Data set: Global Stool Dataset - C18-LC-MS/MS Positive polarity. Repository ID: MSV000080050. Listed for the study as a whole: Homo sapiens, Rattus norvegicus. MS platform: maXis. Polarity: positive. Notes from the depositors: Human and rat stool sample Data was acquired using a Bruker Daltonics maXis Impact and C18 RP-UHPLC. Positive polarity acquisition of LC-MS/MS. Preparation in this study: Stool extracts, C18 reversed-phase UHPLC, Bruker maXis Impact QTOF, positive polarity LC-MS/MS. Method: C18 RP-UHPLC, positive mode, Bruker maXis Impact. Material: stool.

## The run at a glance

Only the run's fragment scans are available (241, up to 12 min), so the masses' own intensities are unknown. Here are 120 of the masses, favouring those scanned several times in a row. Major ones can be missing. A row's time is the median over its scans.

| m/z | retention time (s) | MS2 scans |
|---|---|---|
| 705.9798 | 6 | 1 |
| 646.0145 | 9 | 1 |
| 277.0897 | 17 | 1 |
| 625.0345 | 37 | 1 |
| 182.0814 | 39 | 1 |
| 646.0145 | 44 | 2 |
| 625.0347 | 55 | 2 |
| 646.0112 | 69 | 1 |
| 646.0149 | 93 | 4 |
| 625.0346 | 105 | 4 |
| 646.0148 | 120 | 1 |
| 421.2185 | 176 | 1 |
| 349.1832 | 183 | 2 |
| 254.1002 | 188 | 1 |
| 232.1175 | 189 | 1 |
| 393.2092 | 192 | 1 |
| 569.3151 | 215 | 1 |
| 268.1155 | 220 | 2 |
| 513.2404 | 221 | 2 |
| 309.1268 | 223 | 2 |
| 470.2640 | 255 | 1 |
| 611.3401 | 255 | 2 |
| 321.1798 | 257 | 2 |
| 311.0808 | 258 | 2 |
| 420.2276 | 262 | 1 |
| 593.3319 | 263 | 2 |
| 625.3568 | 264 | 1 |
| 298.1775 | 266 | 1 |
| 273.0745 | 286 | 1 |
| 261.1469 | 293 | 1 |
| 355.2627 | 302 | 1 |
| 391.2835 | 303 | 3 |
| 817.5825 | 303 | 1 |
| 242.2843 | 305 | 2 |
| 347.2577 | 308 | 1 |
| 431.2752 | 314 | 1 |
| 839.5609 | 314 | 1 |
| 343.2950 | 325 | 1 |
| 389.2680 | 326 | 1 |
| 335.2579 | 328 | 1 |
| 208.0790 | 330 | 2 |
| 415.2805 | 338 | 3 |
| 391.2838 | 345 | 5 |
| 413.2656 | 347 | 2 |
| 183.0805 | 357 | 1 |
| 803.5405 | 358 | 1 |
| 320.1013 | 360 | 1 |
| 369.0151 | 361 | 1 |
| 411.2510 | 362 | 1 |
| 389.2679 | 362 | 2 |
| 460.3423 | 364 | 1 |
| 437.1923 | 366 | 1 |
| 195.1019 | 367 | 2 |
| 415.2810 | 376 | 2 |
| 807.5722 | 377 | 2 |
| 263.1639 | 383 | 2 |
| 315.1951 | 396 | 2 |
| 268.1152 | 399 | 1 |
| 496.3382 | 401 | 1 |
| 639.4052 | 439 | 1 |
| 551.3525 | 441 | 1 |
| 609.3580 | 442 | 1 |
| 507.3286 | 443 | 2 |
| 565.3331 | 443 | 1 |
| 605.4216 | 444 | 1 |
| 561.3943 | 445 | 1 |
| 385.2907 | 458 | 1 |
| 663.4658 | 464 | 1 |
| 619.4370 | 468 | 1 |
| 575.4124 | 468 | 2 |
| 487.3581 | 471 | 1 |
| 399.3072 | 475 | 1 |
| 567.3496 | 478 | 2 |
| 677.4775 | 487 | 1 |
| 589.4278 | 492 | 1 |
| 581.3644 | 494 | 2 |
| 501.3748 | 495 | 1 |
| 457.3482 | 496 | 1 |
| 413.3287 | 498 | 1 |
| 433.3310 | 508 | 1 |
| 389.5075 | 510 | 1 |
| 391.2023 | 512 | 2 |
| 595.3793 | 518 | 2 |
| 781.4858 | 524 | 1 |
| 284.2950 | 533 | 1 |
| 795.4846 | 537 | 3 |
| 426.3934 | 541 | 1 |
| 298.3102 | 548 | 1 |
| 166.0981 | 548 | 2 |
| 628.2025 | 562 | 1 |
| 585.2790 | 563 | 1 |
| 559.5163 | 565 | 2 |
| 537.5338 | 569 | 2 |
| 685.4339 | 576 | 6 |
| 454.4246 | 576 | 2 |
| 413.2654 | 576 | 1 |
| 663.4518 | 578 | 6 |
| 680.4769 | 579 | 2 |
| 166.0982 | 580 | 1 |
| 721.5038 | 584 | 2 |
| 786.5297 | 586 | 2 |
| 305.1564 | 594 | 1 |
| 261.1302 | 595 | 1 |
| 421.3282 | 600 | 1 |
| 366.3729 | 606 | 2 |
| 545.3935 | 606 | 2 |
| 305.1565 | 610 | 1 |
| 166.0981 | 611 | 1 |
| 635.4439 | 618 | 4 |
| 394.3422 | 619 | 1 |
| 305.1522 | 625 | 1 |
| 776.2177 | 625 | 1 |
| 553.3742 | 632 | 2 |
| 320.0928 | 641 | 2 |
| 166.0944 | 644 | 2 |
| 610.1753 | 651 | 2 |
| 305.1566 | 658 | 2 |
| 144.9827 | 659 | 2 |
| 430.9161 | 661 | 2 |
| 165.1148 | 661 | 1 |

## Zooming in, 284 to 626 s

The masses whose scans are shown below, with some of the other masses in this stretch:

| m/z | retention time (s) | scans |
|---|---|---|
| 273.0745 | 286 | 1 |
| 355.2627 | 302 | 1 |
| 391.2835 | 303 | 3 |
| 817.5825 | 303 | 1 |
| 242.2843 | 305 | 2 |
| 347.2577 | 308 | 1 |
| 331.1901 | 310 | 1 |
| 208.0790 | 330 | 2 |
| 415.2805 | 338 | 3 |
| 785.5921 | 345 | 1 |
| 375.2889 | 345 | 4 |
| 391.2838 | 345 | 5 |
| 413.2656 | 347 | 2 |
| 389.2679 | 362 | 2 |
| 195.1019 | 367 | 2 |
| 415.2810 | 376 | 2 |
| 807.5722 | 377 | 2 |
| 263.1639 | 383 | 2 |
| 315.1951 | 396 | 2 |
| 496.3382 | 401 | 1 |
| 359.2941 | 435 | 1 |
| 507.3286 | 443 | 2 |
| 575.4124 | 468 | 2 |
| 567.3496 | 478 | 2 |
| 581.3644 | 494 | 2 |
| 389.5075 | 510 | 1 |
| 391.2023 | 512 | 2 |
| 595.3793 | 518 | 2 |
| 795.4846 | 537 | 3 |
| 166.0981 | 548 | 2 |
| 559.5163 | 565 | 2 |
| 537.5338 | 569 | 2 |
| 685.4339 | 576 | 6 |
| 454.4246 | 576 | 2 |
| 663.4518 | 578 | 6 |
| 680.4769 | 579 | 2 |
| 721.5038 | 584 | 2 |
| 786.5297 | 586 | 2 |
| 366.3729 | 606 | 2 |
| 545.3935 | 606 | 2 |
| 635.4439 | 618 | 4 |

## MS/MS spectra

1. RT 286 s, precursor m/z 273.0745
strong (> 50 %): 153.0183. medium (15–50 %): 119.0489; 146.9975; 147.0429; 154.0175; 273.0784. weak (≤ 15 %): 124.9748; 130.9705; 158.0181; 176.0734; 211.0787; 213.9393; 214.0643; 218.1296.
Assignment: [M+H]+ of C15H12O5; a weak lead is naringenin, O=C1CC(c2ccc(O)cc2)Oc2cc(O)cc(O)c21 or something close to it.

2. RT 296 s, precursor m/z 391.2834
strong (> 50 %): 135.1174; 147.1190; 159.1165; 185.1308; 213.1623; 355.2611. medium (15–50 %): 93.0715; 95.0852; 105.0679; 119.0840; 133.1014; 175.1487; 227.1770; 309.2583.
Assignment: Composition C24H39O4+; not identified further. (p = 1.00). Likely class: Steroids and steroid derivatives.
Peak assignments:
- m/z 95.0852 C7H11+
- m/z 119.0840 C9H11+
- m/z 133.1014 C10H13+
- m/z 135.1174 C10H15+
- m/z 159.1165 C12H15+
- m/z 175.1487 C13H19+
- m/z 185.1308 C14H17+
- m/z 213.1623 C16H21+ loss of C8H18O4
- m/z 227.1770 C17H23+ loss of C7H16O4
- m/z 309.2583 C23H33+
- m/z 355.2611 C24H35O2+ loss of 2 H2O

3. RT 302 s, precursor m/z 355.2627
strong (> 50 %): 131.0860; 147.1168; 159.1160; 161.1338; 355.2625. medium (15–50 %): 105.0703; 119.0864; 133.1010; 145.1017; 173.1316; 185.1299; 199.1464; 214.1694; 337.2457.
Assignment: Composition C24H35O2+; not identified further. (p = 0.99). Likely class: Steroids and steroid derivatives. May be an in-source fragment.
Peak assignments:
- m/z 105.0703 C8H9+
- m/z 119.0864 C9H11+
- m/z 131.0860 C10H11+
- m/z 133.1010 C10H13+
- m/z 145.1017 C11H13+
- m/z 147.1168 C11H15+
- m/z 159.1160 C12H15+ loss of C12H20O2
- m/z 173.1316 C13H17+ loss of C11H18O2
- m/z 199.1464 C15H19+ loss of C9H16O2
- m/z 355.2625 C24H35O2+ (precursor)

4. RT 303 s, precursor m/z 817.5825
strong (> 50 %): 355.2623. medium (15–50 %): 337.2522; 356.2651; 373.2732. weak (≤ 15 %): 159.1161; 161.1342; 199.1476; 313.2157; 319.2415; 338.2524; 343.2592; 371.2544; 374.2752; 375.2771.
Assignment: Composition C48H81O10+; not identified further. (p = 1.00). Likely class: Steroids and steroid derivatives.
Peak assignments:
- m/z 159.1161 C12H15+
- m/z 337.2522 C24H33O+
- m/z 355.2623 C24H35O2+
- m/z 373.2732 C24H37O3+

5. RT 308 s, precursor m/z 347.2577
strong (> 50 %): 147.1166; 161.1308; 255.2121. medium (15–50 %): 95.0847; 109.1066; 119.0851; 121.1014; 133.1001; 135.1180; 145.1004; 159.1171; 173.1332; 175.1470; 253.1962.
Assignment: Composition C22H35O3+; not identified further. (p = 1.00). Likely class: Steroids and steroid derivatives.
Peak assignments:
- m/z 95.0847 C7H11+
- m/z 119.0851 C9H11+
- m/z 121.1014 C9H13+
- m/z 133.1001 C10H13+
- m/z 145.1004 C11H13+
- m/z 147.1166 C11H15+
- m/z 159.1171 C12H15+ loss of C10H20O3
- m/z 161.1308 C12H17+ loss of C10H18O3
- m/z 173.1332 C13H17+ loss of C9H18O3
- m/z 175.1470 C13H19+ loss of C9H16O3
- m/z 253.1962 C19H25+
- m/z 255.2121 C19H27+ loss of C3H8O3

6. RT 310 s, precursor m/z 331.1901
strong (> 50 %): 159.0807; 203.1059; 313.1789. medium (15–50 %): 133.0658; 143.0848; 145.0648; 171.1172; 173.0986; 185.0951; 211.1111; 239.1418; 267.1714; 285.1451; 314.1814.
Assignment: Composition C20H27O4+; not identified further. (p = 1.00). Likely class: Prenol lipids.
Peak assignments:
- m/z 133.0658 C9H9O+ loss of C11H18O3
- m/z 143.0848 C11H11+ loss of C9H16O4
- m/z 145.0648 C10H9O+ loss of C10H18O3
- m/z 159.0807 C11H11O+ loss of C9H16O3
- m/z 171.1172 C13H15+ loss of C7H12O4
- m/z 185.0951 C13H13O+ loss of C7H14O3
- m/z 203.1059 C13H15O2+ loss of C7H12O2
- m/z 211.1111 C15H15O+ loss of C5H12O3
- m/z 239.1418 C17H19O+ loss of C3H8O3
- m/z 267.1714 C19H23O+ loss of CH2O2 + H2O
- m/z 313.1789 C20H25O3+ loss of H2O

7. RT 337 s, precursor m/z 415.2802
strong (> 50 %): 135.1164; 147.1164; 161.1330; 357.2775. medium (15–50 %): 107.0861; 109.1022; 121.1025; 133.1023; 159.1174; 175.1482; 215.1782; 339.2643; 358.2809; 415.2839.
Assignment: ChenoDeoxyCholic acid, CC(CCC(=O)O)C1CCC2C3C(O)CC4CC(O)CCC4(C)C3CCC12C or a close isomer (C24H40O4, [M+Na]+). (p = 0.90). Likely class: Steroids and steroid derivatives.
Peak assignments:
- m/z 107.0861 C8H11+
- m/z 109.1022 C8H13+
- m/z 135.1164 C10H15+
- m/z 147.1164 C11H15+
- m/z 159.1174 C12H15+
- m/z 161.1330 C12H17+
- m/z 175.1482 C13H19+
- m/z 339.2643 C22H36NaO+ loss of C2H4O3
- m/z 415.2839 C24H40NaO4+ (precursor)

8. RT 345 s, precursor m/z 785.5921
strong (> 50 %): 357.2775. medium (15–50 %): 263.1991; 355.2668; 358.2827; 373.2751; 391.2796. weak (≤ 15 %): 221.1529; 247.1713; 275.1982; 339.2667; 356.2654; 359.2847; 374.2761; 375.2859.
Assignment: Composition C48H81O8+; not identified further. (p = 0.97).
Peak assignments:
- m/z 221.1529 C14H21O2+
- m/z 263.1991 C17H27O2+
- m/z 275.1982 C18H27O2+
- m/z 339.2667 C24H35O+
- m/z 357.2775 C24H37O2+
- m/z 373.2751 C24H37O3+
- m/z 375.2859 C24H39O3+

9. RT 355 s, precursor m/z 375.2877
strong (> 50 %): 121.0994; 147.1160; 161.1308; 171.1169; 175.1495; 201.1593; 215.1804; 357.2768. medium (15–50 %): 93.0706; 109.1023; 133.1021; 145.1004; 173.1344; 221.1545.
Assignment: Composition C24H39O3+; not identified further. (p = 0.94).
Peak assignments:
- m/z 93.0706 C7H9+
- m/z 133.1021 C10H13+
- m/z 145.1004 C11H13+
- m/z 147.1160 C11H15+
- m/z 161.1308 C12H17+
- m/z 171.1169 C13H15+
- m/z 215.1804 C16H23+ loss of C8H16O3
- m/z 221.1545 C14H21O2+ loss of C10H18O
- m/z 357.2768 C24H37O2+ loss of H2O

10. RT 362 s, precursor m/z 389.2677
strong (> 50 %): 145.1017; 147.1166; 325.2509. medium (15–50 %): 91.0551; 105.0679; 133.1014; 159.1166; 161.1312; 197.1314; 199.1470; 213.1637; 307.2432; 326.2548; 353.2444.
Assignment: Composition C24H37O4+; not identified further. (p = 1.00). Likely class: Steroids and steroid derivatives.
Peak assignments:
- m/z 91.0551 C7H7+
- m/z 133.1014 C10H13+
- m/z 145.1017 C11H13+
- m/z 147.1166 C11H15+
- m/z 159.1166 C12H15+
- m/z 161.1312 C12H17+
- m/z 197.1314 C15H17+ loss of C9H20O4
- m/z 199.1470 C15H19+ loss of C9H18O4
- m/z 213.1637 C16H21+ loss of C8H16O4
- m/z 307.2432 C23H31+
- m/z 325.2509 C23H33O+ loss of CH2O2 + H2O
- m/z 353.2444 C24H33O2+ loss of 2 H2O

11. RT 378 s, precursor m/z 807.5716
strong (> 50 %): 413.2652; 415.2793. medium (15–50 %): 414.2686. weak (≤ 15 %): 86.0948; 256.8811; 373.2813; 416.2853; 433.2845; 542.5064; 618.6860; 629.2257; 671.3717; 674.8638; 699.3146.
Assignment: Composition C48H80NaO8+; not identified further. (p = 1.00). Likely class: Steroids and steroid derivatives.
Peak assignments:
- m/z 415.2793 C24H40NaO4+

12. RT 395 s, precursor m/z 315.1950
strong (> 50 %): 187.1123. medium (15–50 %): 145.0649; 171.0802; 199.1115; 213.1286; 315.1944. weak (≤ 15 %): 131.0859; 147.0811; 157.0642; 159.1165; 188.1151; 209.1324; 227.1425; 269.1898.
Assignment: Putatively 1,4a-dimethyl-9-oxo-7-propan-2-yl-3,4,10,10a-tetrahydro-2H-phenanthrene-1-carboxylic acid (C20H26O3, [M+H]+): CC(C)c1ccc2c(c1)C(=O)CC1C(C)(C(=O)O)CCCC21C Isomers are not excluded.
Peak assignments:
- m/z 131.0859 C10H11+ loss of C10H16O3
- m/z 145.0649 C10H9O+ loss of C10H18O2
- m/z 147.0811 C10H11O+ loss of C10H16O2
- m/z 157.0642 C11H9O+ loss of C9H18O2
- m/z 159.1165 C12H15+ loss of C8H12O3
- m/z 171.0802 C12H11O+ loss of C8H16O2
- m/z 187.1123 C13H15O+ loss of C7H12O2
- m/z 199.1115 C14H15O+ loss of C6H12O2
- m/z 209.1324 C16H17+ loss of C4H10O3
- m/z 213.1286 C15H17O+ loss of C5H10O2
- m/z 227.1425 C16H19O+ loss of C4H8O2
- m/z 269.1898 C19H25O+ loss of CH2O2
- m/z 315.1944 C20H27O3+ (precursor)

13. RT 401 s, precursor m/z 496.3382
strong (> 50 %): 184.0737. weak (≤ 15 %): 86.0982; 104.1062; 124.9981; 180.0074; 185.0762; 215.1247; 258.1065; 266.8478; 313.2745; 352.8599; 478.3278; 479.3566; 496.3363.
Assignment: Level 3: LPC 16:0 | C24H50NO7P | [M+H]+.
Peak assignments:
- m/z 104.1062 C5H14NO+
- m/z 124.9981 C2H6O4P+
- m/z 313.2745 C19H37O3+ loss of C5H14NO4P
- m/z 478.3278 C24H49NO6P+ loss of H2O
- m/z 496.3363 C24H51NO7P+ (precursor)

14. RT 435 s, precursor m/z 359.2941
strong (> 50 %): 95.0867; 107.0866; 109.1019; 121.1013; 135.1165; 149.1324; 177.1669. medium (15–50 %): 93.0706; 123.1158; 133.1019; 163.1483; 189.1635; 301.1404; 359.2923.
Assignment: Composition C24H39O2+; not identified further. (p = 1.00). Likely class: Steroids and steroid derivatives.
Peak assignments:
- m/z 93.0706 C7H9+
- m/z 107.0866 C8H11+
- m/z 109.1019 C8H13+
- m/z 121.1013 C9H13+
- m/z 123.1158 C9H15+
- m/z 133.1019 C10H13+
- m/z 135.1165 C10H15+
- m/z 149.1324 C11H17+
- m/z 163.1483 C12H19+ loss of C12H20O2
- m/z 189.1635 C14H21+ loss of C10H18O2
- m/z 359.2923 C24H39O2+ (precursor)

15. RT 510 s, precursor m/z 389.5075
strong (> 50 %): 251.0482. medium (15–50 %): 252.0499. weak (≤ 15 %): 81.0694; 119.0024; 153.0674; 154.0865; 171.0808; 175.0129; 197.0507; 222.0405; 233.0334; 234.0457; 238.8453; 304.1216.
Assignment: Small ions: 81.0694 C6H9+. No confident formula. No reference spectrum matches.

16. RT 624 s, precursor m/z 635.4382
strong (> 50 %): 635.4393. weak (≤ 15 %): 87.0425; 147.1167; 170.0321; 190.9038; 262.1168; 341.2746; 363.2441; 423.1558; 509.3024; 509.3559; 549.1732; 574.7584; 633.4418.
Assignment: Small ions: 147.1167 C11H15+, 87.0425 C4H7O2+. No confident formula. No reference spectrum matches.

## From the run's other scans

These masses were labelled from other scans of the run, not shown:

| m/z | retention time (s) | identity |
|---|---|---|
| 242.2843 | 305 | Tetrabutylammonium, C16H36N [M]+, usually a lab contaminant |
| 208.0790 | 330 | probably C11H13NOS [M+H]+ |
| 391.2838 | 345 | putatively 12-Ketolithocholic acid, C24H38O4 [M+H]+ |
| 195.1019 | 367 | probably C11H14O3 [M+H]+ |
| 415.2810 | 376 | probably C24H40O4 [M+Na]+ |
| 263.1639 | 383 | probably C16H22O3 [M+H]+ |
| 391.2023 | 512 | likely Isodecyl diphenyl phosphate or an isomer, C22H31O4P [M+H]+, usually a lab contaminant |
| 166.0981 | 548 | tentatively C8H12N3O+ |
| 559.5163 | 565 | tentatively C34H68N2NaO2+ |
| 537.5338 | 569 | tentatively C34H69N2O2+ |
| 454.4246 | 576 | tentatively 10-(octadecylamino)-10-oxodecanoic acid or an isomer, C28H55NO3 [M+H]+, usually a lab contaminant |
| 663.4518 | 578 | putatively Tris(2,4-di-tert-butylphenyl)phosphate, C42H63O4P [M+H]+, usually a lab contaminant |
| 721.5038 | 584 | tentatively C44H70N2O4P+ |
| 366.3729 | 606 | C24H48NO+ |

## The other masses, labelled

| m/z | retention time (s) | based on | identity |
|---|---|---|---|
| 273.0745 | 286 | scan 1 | tentatively naringenin or an isomer, C15H12O5 [M+H]+ |
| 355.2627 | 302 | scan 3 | C24H35O2+ |
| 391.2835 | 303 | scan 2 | C24H39O4+ |
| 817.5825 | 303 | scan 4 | C48H81O10+ |
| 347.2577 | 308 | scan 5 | C22H35O3+ |
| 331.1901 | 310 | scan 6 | C20H27O4+ |
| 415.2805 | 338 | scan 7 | ChenoDeoxyCholic acid or an isomer, C24H40O4 [M+Na]+ |
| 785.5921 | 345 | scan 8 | C48H81O8+ |
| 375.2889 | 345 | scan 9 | C24H39O3+ |
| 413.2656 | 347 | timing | probably [M+Na]+ of the molecule that gives 391.2838 (putatively 12-Ketolithocholic acid) |
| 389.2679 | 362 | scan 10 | C24H37O4+ |
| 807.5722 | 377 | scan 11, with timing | probably [2M+Na]+ of the molecule that gives 415.2810 (C24H40O4) |
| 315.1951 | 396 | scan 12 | putatively 1,4a-dimethyl-9-oxo-7-propan-2-yl-3,4,10,10a-tetrahydro-2H-phenanthrene-1-carboxylic acid, C20H26O3 [M+H]+ |
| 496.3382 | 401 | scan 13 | LPC 16:0, C24H50NO7P [M+H]+ |
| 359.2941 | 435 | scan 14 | C24H39O2+ |
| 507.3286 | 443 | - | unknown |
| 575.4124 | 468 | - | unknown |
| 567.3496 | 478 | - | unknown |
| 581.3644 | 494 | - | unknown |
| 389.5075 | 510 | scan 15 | unknown |
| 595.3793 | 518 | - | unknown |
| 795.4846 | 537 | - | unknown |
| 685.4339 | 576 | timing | probably [M+Na]+ of the molecule that gives 663.4518 (putatively Tris(2,4-di-tert-butylphenyl)phosphate), usually a lab contaminant |
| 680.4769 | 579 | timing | probably [M+NH4]+ of the molecule that gives 663.4518 (putatively Tris(2,4-di-tert-butylphenyl)phosphate), usually a lab contaminant |
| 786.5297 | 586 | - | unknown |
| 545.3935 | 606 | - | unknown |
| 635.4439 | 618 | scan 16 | unknown |

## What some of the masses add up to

- At 345 s, 2 masses probably come from one molecule, putatively 12-Ketolithocholic acid (C24H38O4): 391.2838 [M+H]+ and 413.2656 [M+Na]+.
- At 376 s, 2 masses probably come from one molecule, C24H40O4: 415.2810 [M+Na]+ and 807.5722 [2M+Na]+.
- At 578 s, 3 masses probably come from one molecule, putatively Tris(2,4-di-tert-butylphenyl)phosphate (C42H63O4P), usually a lab contaminant: 663.4518 [M+H]+, 685.4339 [M+Na]+ and 680.4769 [M+NH4]+.